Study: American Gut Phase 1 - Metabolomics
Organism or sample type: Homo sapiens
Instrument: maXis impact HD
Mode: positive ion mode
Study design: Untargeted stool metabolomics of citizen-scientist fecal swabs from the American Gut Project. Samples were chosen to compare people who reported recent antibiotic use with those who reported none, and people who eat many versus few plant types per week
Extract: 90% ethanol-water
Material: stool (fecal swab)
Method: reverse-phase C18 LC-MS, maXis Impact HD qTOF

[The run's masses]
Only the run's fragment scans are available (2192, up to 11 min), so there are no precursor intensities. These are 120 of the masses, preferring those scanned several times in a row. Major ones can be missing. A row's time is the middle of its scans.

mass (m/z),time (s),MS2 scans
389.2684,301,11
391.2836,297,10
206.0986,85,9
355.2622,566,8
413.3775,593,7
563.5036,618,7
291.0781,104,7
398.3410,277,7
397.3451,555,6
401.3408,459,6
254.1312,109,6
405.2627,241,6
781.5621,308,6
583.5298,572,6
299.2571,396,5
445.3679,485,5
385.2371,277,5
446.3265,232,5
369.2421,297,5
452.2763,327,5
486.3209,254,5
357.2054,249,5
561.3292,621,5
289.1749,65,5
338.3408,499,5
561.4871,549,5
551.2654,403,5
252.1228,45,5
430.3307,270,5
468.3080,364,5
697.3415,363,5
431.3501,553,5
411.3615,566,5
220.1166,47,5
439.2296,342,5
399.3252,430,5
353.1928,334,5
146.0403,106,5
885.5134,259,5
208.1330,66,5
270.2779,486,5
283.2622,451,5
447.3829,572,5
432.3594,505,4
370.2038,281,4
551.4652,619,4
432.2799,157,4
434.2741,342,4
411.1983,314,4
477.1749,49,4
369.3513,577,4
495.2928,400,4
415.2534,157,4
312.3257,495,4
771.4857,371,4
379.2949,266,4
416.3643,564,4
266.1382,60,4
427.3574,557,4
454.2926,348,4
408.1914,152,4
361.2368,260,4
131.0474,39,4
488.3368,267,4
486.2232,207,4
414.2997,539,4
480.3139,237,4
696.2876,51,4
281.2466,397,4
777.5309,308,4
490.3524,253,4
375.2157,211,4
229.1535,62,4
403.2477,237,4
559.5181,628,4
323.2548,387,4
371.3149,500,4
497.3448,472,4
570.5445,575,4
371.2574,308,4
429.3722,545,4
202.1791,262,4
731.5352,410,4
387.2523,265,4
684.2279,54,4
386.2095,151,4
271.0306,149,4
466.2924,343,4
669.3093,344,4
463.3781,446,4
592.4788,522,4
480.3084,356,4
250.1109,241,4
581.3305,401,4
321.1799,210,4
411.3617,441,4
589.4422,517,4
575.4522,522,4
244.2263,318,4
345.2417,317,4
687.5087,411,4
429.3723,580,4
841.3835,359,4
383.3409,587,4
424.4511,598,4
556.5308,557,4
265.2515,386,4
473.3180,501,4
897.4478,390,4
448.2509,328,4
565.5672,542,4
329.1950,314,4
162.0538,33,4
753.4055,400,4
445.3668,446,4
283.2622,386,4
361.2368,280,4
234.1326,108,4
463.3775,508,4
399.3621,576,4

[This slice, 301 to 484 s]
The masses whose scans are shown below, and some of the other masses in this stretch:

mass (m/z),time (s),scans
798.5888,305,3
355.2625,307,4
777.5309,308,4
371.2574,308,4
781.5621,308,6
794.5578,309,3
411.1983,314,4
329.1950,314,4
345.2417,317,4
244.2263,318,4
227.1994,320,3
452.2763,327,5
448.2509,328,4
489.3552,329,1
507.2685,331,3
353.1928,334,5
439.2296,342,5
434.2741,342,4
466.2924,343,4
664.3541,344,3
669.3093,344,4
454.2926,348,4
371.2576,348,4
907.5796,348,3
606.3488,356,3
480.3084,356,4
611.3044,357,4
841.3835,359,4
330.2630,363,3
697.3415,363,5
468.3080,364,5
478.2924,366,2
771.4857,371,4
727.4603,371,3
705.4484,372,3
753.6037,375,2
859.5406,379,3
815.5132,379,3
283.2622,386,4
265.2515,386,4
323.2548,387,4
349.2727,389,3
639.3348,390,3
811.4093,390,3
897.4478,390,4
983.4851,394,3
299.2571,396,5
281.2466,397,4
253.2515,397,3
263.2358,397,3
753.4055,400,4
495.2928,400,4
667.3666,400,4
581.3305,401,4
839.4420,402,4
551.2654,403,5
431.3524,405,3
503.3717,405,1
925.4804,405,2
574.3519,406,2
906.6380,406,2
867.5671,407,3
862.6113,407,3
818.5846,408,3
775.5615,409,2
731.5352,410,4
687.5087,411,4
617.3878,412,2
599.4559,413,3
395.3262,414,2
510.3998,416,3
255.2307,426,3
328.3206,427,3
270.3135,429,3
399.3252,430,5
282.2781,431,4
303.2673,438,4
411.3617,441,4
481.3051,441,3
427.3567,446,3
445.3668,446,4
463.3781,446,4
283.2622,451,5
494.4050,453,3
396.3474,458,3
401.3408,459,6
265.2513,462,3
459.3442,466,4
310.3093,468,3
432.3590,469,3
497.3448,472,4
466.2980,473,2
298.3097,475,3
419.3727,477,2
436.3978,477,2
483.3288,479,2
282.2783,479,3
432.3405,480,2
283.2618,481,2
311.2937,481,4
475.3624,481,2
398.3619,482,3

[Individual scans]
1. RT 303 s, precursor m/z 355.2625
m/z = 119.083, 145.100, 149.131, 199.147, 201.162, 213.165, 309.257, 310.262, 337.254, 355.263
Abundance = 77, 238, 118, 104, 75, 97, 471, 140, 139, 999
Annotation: Composition C24H35O2+; not identified further. (p = 1.00). Class: Steroids and steroid derivatives.
Assigned peaks: 145.100 C11H13+ | 149.131 C11H17+ | 199.147 C15H19+ (C9H16O2 lost) | 201.162 C15H21+ (C9H14O2 lost) | 309.257 C23H33+ (CH2O2 lost) | 355.263 C24H35O2+ (precursor)

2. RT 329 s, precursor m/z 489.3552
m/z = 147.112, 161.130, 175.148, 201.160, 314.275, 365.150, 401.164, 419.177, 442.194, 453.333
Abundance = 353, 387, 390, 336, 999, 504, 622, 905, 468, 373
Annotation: Best ion formula, uncertain: C30H49O5+. Much of the strong signal is not assigned to this ion.

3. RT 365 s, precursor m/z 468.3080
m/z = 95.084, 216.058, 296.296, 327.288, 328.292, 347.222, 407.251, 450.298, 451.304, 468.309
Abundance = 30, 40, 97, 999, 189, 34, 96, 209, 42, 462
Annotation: Lipid: LPE 17:0 (C22H46NO7P, [M+H]+).
Assigned peaks: 327.288 C20H39O3+ (C2H8NO4P lost) | 407.251 C20H40O6P+ (C2H7NO lost) | 450.298 C22H45NO6P+ (H2O lost) | 468.309 C22H47NO7P+ (precursor)

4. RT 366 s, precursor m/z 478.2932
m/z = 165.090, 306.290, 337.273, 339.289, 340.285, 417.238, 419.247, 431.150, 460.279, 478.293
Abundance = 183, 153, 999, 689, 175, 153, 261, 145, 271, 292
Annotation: Level 3: LPE 18:2 | C23H44NO7P | [M+H]+. Double-bond position and branching are not determined.
Assigned peaks: 165.090 C10H13O2+ | 337.273 C21H37O3+ (C2H8NO4P lost) | 339.289 C21H39O3+ (C2H6NO4P lost) | 340.285 C20H38NO3+ (C3H7O4P lost) | 417.238 C21H38O6P+ (C2H7NO lost) | 460.279 C23H43NO6P+ (H2O lost) | 478.293 C23H45NO7P+ (precursor)

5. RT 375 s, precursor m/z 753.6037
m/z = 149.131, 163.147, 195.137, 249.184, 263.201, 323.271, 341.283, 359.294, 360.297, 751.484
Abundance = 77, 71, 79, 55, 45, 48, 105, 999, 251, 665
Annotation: Composition C48H81O6+; not identified further. (p = 0.98). Class: Steroids and steroid derivatives.
Assigned peaks: 149.131 C11H17+ | 163.147 C12H19+ | 195.137 C12H19O2+ | 249.184 C16H25O2+ | 263.201 C17H27O2+ | 323.271 C24H35+ | 341.283 C24H37O+ | 359.294 C24H39O2+

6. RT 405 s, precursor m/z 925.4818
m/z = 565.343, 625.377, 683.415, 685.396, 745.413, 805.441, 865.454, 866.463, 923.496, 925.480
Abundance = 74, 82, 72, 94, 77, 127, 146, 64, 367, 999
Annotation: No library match. Formula: undetermined. Precursor loses C2H4O2 to 865.454, C6H12O6 to 745.413.

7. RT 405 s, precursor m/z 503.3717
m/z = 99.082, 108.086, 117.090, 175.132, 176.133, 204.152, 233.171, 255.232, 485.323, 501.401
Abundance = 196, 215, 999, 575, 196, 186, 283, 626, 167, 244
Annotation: Best ion formula, uncertain: C31H51O5+.

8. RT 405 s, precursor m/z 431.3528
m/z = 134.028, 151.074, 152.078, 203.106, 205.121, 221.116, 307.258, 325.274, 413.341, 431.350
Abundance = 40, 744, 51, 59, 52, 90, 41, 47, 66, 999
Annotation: C28H47O3+; most likely C28H46O3 as [M+H]+. No structure assigned. (p = 0.82). Class: Prenol lipids.
Assigned peaks: 151.074 C9H11O2+ | 203.106 C13H15O2+ | 205.121 C13H17O2+ | 221.116 C13H17O3+ | 325.274 C20H37O3+ (C8H10 lost) | 413.341 C28H45O2+ (H2O lost) | 431.350 C28H47O3+ (precursor)
Structure candidates for C28H46O3 [M+H]+, most likely first: 0.08 Cc1c(O)cc2c(c1C)OC(C)(C(=O)CCC(C)CCCC(C)CCCC(C)C)CC2 (in silico) | 0.04 Cc1c(O)cc2c(c1C)OC(C)(CCCC(C)CCCC(C)CCCC(C)C)CC2=O | 0.88 something else

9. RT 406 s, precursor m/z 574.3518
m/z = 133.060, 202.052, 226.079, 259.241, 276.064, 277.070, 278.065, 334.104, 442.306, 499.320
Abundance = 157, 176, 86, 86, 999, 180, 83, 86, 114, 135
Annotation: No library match. Formula: undetermined. Precursor loses C2H5NO2 to 499.320, C5H8O4 to 442.306.

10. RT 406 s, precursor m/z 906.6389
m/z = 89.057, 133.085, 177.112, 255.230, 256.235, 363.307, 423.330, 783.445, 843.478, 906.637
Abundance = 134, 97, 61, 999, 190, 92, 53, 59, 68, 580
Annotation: Likely CCCCCCCCCCCCCC(=O)OCCOCCOCCOCCOCCOCCOCCOCCOCCOCCOCCOCCOCCOCCOCCO or a close isomer (C44H88O17, [M+NH4]+). (p = 0.73). Class: Fatty Acyls. A better scan would help confirm this.
Assigned peaks: 133.085 C6H13O3+ | 177.112 C8H17O4+ | 255.230 C16H31O2+ | 363.307 C20H43O5+ | 423.330 C22H47O7+ | 906.637 C44H92NO17+ (precursor)

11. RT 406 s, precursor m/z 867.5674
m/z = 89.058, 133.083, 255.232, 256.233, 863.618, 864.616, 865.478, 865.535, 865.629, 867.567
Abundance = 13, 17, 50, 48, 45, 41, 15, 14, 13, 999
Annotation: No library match. Formula: undetermined. Fragments with one fitting formula: 89.058 C4H9O2+.

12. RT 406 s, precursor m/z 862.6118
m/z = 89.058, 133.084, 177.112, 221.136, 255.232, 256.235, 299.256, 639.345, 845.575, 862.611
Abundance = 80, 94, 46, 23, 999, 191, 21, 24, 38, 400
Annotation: Likely CCCCCCCCCCCCCC(=O)OCCOCCOCCOCCOCCOCCOCCOCCOCCOCCOCCOCCOCCOCCO or a close isomer (C42H84O16, [M+NH4]+). (p = 0.77). Class: Fatty Acyls.
Assigned peaks: 89.058 C4H9O2+ | 133.084 C6H13O3+ | 177.112 C8H17O4+ | 255.232 C16H31O2+ | 862.611 C42H88NO16+ (precursor)

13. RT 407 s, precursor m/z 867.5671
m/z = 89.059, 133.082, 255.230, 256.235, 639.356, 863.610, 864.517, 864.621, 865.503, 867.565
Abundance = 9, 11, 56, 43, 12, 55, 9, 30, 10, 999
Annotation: Appears at about the same time as scan 12, and together they fit one molecule, C42H84O16, as [M+NH4]+ there and [M+Na]+ here. The ion is then C42H84NaO16+.

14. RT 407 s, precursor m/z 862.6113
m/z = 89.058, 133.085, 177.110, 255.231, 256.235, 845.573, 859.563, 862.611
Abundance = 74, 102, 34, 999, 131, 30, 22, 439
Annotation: Likely CCCCCCCCCCCCCC(=O)OCCOCCOCCOCCOCCOCCOCCOCCOCCOCCOCCOCCOCCOCCO or a close isomer (C42H84O16, [M+NH4]+). (p = 0.77). Class: Fatty Acyls.
Assigned peaks: 89.058 C4H9O2+ | 133.085 C6H13O3+ | 255.231 C16H31O2+ | 862.611 C42H88NO16+ (precursor)

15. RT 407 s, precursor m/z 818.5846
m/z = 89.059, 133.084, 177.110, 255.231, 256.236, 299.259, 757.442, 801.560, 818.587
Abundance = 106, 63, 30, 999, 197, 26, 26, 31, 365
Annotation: Likely CCCCCCCCCCCCCC(=O)OCCOCCOCCOCCOCCOCCOCCOCCOCCOCCOCCOCCOCCO or a close isomer (C40H80O15, [M+NH4]+). (p = 0.78). Class: Fatty Acyls.
Assigned peaks: 89.059 C4H9O2+ | 133.084 C6H13O3+ | 255.231 C16H31O2+ | 818.587 C40H84NO15+ (precursor)

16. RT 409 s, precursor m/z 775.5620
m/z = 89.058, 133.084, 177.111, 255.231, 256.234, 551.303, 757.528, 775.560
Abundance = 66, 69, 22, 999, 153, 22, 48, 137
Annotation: Best ion formula, uncertain: C39H81O14+. The selected precursor is its M+2 isotope peak. (p = 0.56)

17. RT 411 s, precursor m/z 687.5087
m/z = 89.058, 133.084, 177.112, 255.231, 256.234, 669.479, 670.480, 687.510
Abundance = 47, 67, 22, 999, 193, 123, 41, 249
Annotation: Best ion formula, uncertain: C35H73O12+. The selected precursor is its M+2 isotope peak. (p = 0.67)

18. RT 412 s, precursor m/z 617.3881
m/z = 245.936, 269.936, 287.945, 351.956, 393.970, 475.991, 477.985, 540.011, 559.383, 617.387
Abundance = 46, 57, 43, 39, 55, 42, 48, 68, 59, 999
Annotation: Best ion formula, uncertain: C30H58NaO11+. A better scan would help confirm this.

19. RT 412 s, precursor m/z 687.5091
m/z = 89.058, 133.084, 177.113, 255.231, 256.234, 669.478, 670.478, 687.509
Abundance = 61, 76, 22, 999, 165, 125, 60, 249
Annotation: Best ion formula, uncertain: C35H73O12+. The selected precursor is its M+2 isotope peak. (p = 0.55)

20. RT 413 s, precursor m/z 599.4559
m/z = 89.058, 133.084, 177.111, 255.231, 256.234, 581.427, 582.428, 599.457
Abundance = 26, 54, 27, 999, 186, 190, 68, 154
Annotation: Best ion formula, uncertain: C40H59N2O2+. This spectrum alone may not be enough to confirm it. (p = 0.53).
Assigned peaks: 255.231 C16H31O2+ | 599.457 C40H59N2O2+ (precursor)
Structure candidates for C20H29NO [2M+H]+, most likely first: 0.28 2-Undecyl-4(1H)-quinolinone, CCCCCCCCCCCc1cc(=O)c2ccccc2[nH]1 | 0.72 something else

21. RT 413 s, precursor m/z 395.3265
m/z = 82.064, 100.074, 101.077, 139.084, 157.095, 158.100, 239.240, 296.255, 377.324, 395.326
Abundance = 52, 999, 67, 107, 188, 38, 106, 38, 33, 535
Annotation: Best ion formula, uncertain: C23H43N2O3+. (p = 0.78).
Assigned peaks: 82.064 C5H8N+ | 100.074 C5H10NO+ | 139.084 C7H11N2O+ | 157.095 C7H13N2O2+ | 395.326 C23H43N2O3+ (precursor)
Structure candidates for C23H42N2O3 [M+H]+, most likely first: 0.17 CCCCCCCCCCCCCCCC(=O)NCC(=O)N1CCCC1C=O (in silico) | 0.83 something else

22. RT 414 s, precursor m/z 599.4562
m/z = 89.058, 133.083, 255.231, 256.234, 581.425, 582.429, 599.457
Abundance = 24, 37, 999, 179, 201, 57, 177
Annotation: Best ion formula, uncertain: C31H65O10+. The selected precursor is its M+2 isotope peak. (p = 0.59)

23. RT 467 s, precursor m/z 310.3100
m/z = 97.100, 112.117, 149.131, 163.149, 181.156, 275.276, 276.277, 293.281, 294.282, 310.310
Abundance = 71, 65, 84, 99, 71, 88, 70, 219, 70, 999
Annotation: Tentatively the lipid FA 20:1 amide (C20H39NO, [M+H]+).

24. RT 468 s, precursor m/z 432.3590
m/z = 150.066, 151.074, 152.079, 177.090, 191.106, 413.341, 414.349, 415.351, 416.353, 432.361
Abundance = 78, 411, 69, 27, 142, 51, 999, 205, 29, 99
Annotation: Best ion formula, uncertain: C26H46N3O2+. A better scan would help confirm this.

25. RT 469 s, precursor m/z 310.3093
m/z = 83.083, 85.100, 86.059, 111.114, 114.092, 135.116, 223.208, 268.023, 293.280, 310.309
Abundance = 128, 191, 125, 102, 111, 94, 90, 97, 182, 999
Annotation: Composition C20H40NO+; not identified further.

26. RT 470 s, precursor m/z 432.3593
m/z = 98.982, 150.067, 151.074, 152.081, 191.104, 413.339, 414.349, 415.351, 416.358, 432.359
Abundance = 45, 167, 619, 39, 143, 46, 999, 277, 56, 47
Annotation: Best ion formula, uncertain: C26H46N3O2+. A better scan would help confirm this.

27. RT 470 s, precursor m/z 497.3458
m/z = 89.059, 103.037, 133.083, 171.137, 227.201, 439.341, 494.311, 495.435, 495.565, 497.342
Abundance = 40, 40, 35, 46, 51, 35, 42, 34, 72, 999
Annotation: Best ion formula, uncertain: C28H49O7+. A better scan would help confirm this.

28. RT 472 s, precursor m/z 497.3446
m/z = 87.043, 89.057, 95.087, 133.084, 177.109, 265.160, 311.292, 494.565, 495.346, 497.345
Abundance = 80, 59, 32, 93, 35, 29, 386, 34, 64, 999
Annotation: Best ion formula, uncertain: C28H49O7+. A better scan would help confirm this. (p = 0.70).
Assigned peaks: 87.043 C4H7O2+ | 311.292 C20H39O2+ (C8H10O5 lost) | 497.345 C28H49O7+ (precursor)

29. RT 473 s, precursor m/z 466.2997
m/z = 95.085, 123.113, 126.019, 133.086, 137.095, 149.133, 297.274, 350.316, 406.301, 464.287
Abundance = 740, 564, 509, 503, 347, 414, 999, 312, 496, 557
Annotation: Best ion formula, uncertain: C26H44NO4S+.

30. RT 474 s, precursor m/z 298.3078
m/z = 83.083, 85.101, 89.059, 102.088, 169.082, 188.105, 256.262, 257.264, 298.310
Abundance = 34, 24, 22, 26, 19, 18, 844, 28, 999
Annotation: C19H40NO+; most likely C19H39NO as [M+H]+. No structure assigned. A better scan would help confirm this. (p = 0.71).
Assigned peaks: 256.262 C16H34NO+ (C3H6 lost) | 298.310 C19H40NO+ (precursor)

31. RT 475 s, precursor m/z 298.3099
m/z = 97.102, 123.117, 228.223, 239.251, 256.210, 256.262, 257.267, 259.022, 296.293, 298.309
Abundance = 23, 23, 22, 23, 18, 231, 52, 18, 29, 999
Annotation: C19H40NO+; most likely C19H39NO as [M+H]+. No structure assigned. A better scan would help confirm this. (p = 0.80).
Assigned peaks: 123.117 C9H15+ | 256.262 C16H34NO+ (C3H6 lost) | 298.309 C19H40NO+ (precursor)
Structure candidates for C19H39NO [M+H]+, most likely first: 0.22 Hexadecanoic acid propylamide, CCCCCCCCCCCCCCCC(=O)NCCC | 0.03 Palmitoylisopropylamide, CCCCCCCCCCCCCCCC(=O)NC(C)C | 0.75 something else

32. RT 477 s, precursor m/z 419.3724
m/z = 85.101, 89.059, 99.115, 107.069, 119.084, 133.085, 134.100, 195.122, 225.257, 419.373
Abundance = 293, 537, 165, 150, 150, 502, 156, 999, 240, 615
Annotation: Best ion formula, uncertain: C24H51O5+. (p = 0.58). Class: Organooxygen compounds.
Assigned peaks: 85.101 C6H13+ | 99.115 C7H15+ | 107.069 C4H11O3+ | 119.084 C9H11+ | 195.122 C8H19O5+ | 225.257 C16H33+ (C8H18O5 lost) | 419.373 C24H51O5+ (precursor)
Structure candidates for C24H50O5 [M+H]+, most likely first: 0.38 2-[2-[2-(2-hexadecoxyethoxy)ethoxy]ethoxy]ethanol, CCCCCCCCCCCCCCCCOCCOCCOCCOCCO | 0.62 something else

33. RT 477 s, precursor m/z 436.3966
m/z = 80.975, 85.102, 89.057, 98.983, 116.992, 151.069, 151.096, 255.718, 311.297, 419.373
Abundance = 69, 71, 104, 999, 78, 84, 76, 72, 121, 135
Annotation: Best ion formula, uncertain: C24H54NO5+. A better scan would help confirm this. Much of the strong signal is not assigned to this ion.

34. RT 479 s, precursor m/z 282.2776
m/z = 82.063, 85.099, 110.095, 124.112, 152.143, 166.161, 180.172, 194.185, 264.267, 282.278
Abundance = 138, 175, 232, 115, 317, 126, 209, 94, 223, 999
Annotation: C18H36NO+; most likely C18H35NO as [M+H]+. No structure assigned. (p = 0.84).
Assigned peaks: 82.063 C5H8N+ | 110.095 C7H12N+ (C11H24O lost) | 124.112 C8H14N+ (C10H22O lost) | 152.143 C10H18N+ (C8H18O lost) | 180.172 C12H22N+ (C6H14O lost) | 264.267 C18H34N+ (H2O lost) | 282.278 C18H36NO+ (precursor)
Structure candidates for C18H35NO [M+H]+, most likely first: 0.20 N-cyclooctadecylidenehydroxylamine, ON=C1CCCCCCCCCCCCCCCCC1 | 0.06 CCCCCCCCC=CCCCCCCCC=NO (in silico) | 0.04 (NZ)-N-(2-dodecylcyclohexylidene)hydroxylamine, CCCCCCCCCCCCC1CCCCC1=NO | 0.03 N-(2-heptylundec-2-enylidene)hydroxylamine, CCCCCCCCC=C(C=NO)CCCCCCC | 0.67 something else

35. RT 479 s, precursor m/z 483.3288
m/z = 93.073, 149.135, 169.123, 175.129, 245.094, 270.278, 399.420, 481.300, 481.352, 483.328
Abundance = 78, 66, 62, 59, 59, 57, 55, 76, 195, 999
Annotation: Best ion formula, uncertain: C25H48NaO7+. This ion alone may not settle the call.

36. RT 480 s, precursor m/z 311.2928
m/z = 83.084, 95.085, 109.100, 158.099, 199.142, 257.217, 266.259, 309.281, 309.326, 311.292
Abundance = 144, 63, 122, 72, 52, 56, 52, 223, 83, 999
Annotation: Composition C20H39O2+; not identified further. A better scan would help confirm this.

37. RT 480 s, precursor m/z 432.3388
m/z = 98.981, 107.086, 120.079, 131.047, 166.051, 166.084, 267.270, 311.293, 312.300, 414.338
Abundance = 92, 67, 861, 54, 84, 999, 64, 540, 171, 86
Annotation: Best ion formula, uncertain: C24H47O6+. The selected precursor is its M+1 isotope peak.

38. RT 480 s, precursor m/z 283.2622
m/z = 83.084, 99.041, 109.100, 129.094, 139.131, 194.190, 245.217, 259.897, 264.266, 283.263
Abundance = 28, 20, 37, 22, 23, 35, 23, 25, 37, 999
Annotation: Best ion formula, uncertain: C18H35O2+.

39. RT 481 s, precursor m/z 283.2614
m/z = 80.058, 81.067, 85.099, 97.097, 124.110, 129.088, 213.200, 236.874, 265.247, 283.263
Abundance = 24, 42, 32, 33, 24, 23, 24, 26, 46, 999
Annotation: Composition C18H35O2+; not identified further. A better scan would help confirm this.

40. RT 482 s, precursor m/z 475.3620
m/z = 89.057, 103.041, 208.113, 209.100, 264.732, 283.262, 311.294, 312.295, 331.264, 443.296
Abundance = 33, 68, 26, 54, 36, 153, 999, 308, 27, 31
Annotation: Best ion formula, uncertain: C26H51O7+. A better scan would help confirm this. (p = 0.89).
Assigned peaks: 209.100 C8H17O6+ | 283.262 C18H35O2+ (C8H16O5 lost) | 311.294 C20H39O2+ (C6H12O5 lost)

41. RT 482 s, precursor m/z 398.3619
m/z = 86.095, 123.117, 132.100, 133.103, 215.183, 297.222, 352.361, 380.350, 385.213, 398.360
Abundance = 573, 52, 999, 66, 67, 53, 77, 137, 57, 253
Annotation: C24H48NO3+; most likely C24H47NO3 as [M+H]+. No structure assigned. A better scan would help confirm this. (p = 0.92).
Assigned peaks: 86.095 C5H12N+ | 123.117 C9H15+ | 132.100 C6H14NO2+ | 380.350 C24H46NO2+ (H2O lost) | 398.360 C24H48NO3+ (precursor)
Structure candidates for C24H47NO3 [M+H]+, most likely first: 0.28 4-methyl-2-(octadecanoylamino)pentanoic acid, CCCCCCCCCCCCCCCCCC(=O)NC(CC(C)C)C(=O)O | 0.16 2-(octadecanoylamino)hexanoic acid, CCCCCCCCCCCCCCCCCC(=O)NC(CCCC)C(=O)O | 0.56 something else

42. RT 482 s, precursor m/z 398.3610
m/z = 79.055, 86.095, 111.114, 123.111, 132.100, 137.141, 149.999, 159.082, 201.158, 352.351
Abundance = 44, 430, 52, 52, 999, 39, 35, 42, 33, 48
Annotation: Likely 4-methyl-2-(octadecanoylamino)pentanoic acid, CCCCCCCCCCCCCCCCCC(=O)NC(CC(C)C)C(=O)O or a close isomer (C24H47NO3, [M+H]+). (p = 0.72). Class: Carboxylic acids and derivatives.
Assigned peaks: 86.095 C5H12N+ | 132.100 C6H14NO2+
Structure candidates for C24H47NO3 [M+H]+, most likely first: 0.40 4-methyl-2-(octadecanoylamino)pentanoic acid, CCCCCCCCCCCCCCCCCC(=O)NC(CC(C)C)C(=O)O | 0.60 something else

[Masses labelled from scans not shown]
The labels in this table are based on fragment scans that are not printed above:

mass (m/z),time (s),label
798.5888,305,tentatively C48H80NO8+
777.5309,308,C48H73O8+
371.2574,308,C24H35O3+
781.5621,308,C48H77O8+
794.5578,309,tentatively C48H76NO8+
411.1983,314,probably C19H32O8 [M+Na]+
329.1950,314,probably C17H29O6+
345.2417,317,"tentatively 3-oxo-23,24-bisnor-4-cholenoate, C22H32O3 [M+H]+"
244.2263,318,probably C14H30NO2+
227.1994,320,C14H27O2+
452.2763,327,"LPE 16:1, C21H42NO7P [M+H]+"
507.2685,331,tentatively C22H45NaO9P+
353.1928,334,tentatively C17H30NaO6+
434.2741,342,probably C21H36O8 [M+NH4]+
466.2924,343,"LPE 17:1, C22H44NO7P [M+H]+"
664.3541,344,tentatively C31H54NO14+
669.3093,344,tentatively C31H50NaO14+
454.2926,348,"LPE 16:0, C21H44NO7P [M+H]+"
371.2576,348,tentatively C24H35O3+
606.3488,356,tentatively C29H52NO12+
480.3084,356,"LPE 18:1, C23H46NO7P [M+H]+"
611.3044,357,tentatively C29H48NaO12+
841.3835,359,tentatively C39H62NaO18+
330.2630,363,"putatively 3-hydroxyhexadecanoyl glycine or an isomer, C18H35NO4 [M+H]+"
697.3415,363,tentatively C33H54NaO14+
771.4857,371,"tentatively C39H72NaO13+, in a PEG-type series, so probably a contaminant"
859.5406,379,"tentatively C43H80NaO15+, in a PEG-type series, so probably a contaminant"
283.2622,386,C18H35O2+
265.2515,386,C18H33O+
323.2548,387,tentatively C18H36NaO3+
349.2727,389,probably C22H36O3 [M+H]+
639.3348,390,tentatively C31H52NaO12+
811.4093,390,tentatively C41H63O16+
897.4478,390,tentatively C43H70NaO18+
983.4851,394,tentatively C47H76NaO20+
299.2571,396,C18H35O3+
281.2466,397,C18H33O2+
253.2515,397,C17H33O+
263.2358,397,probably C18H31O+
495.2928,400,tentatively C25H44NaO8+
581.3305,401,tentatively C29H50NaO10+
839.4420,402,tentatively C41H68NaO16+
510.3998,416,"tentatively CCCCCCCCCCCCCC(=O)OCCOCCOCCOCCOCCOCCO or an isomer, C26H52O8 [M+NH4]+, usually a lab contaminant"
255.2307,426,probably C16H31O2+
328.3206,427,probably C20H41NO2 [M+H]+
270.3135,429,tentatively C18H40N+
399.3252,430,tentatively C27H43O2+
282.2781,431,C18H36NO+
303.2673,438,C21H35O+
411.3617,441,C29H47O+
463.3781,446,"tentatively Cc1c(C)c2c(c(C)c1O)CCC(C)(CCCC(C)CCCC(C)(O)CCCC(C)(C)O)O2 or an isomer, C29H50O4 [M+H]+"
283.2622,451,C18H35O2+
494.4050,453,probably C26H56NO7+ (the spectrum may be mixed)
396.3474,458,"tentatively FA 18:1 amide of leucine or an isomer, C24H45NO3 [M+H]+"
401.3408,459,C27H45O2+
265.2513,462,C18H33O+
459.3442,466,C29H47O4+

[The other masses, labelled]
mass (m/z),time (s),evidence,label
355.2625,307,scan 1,C24H35O2+
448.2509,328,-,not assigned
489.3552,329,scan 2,tentatively C30H49O5+ (the spectrum may be mixed)
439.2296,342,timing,probably [M+Na]+ of the molecule that gives 434.2741 (C21H36O8)
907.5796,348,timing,probably [2M+H]+ of the molecule that gives 454.2926 (LPE 16:0)
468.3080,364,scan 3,"LPE 17:0, C22H46NO7P [M+H]+"
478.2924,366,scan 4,"LPE 18:2, C23H44NO7P [M+H]+"
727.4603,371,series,"likely a PEG-type polymer or detergent, in a series with steps of C2H4O"
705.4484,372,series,"likely a PEG-type polymer or detergent, in a series with steps of C2H4O"
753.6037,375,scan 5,C48H81O6+
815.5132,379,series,"likely a PEG-type polymer or detergent, in a series with steps of C2H4O"
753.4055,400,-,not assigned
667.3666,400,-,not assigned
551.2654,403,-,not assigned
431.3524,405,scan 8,probably C28H46O3 [M+H]+
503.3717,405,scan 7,tentatively C31H51O5+
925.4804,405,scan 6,not assigned
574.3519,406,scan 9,not assigned
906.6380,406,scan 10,"likely CCCCCCCCCCCCCC(=O)OCCOCCOCCOCCOCCOCCOCCOCCOCCOCCOCCOCCOCCOCCOCCO or an isomer, C44H88O17 [M+NH4]+, usually a lab contaminant"
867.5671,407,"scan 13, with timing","probably [M+Na]+ of the molecule that gives 862.6113 (C42H84O16), usually a lab contaminant"
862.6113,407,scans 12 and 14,"likely CCCCCCCCCCCCCC(=O)OCCOCCOCCOCCOCCOCCOCCOCCOCCOCCOCCOCCOCCOCCO or an isomer, C42H84O16 [M+NH4]+, usually a lab contaminant"
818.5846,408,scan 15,"likely CCCCCCCCCCCCCC(=O)OCCOCCOCCOCCOCCOCCOCCOCCOCCOCCOCCOCCOCCO or an isomer, C40H80O15 [M+NH4]+, usually a lab contaminant"
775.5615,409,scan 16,perhaps an isotope peak of C39H81O14+
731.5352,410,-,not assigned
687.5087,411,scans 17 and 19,perhaps an isotope peak of C35H73O12+
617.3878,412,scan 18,"tentatively C30H58NaO11+, in a PEG-type series, so probably a contaminant"
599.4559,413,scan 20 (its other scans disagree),tentatively C40H59N2O2+
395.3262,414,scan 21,tentatively C23H43N2O3+
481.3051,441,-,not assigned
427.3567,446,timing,probably [M+H-2H2O]+ of the molecule that gives 463.3781 (C29H50O4)
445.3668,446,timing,probably [M+H-H2O]+ of the molecule that gives 463.3781 (C29H50O4)
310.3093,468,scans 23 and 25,"tentatively FA 20:1 amide, C20H39NO [M+H]+"
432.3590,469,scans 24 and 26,tentatively C26H46N3O2+
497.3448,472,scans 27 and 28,tentatively C28H49O7+
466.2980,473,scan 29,tentatively C26H44NO4S+
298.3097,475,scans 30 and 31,probably C19H39NO [M+H]+
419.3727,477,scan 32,tentatively C24H51O5+
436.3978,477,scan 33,tentatively C24H54NO5+ (the spectrum may be mixed)
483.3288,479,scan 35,tentatively C25H48NaO7+
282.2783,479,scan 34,probably C18H35NO [M+H]+
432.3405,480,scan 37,perhaps an isotope peak of C24H47O6+
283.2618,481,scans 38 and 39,tentatively C18H35O2+
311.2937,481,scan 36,probably C20H39O2+
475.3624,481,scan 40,tentatively C26H51O7+
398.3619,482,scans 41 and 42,"likely 4-methyl-2-(octadecanoylamino)pentanoic acid or an isomer, C24H47NO3 [M+H]+"

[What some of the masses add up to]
- At 342 s, 2 masses probably come from one molecule, C21H36O8: 434.2741 [M+NH4]+ and 439.2296 [M+Na]+.
- At 348 s, 2 masses probably come from one molecule, LPE 16:0 (C21H44NO7P): 454.2926 [M+H]+ and 907.5796 [2M+H]+.
- At 407 s, 2 masses probably come from one molecule, likely CCCCCCCCCCCCCC(=O)OCCOCCOCCOCCOCCOCCOCCOCCOCCOCCOCCOCCOCCOCCO or an isomer (C42H84O16), usually a lab contaminant: 862.6113 [M+NH4]+ and 867.5671 [M+Na]+.
- At 446 s, 3 masses probably come from one molecule, tentatively Cc1c(C)c2c(c(C)c1O)CCC(C)(CCCC(C)CCCC(C)(O)CCCC(C)(C)O)O2 or an isomer (C29H50O4): 463.3781 [M+H]+, 445.3668 [M+H-H2O]+ and 427.3567 [M+H-2H2O]+.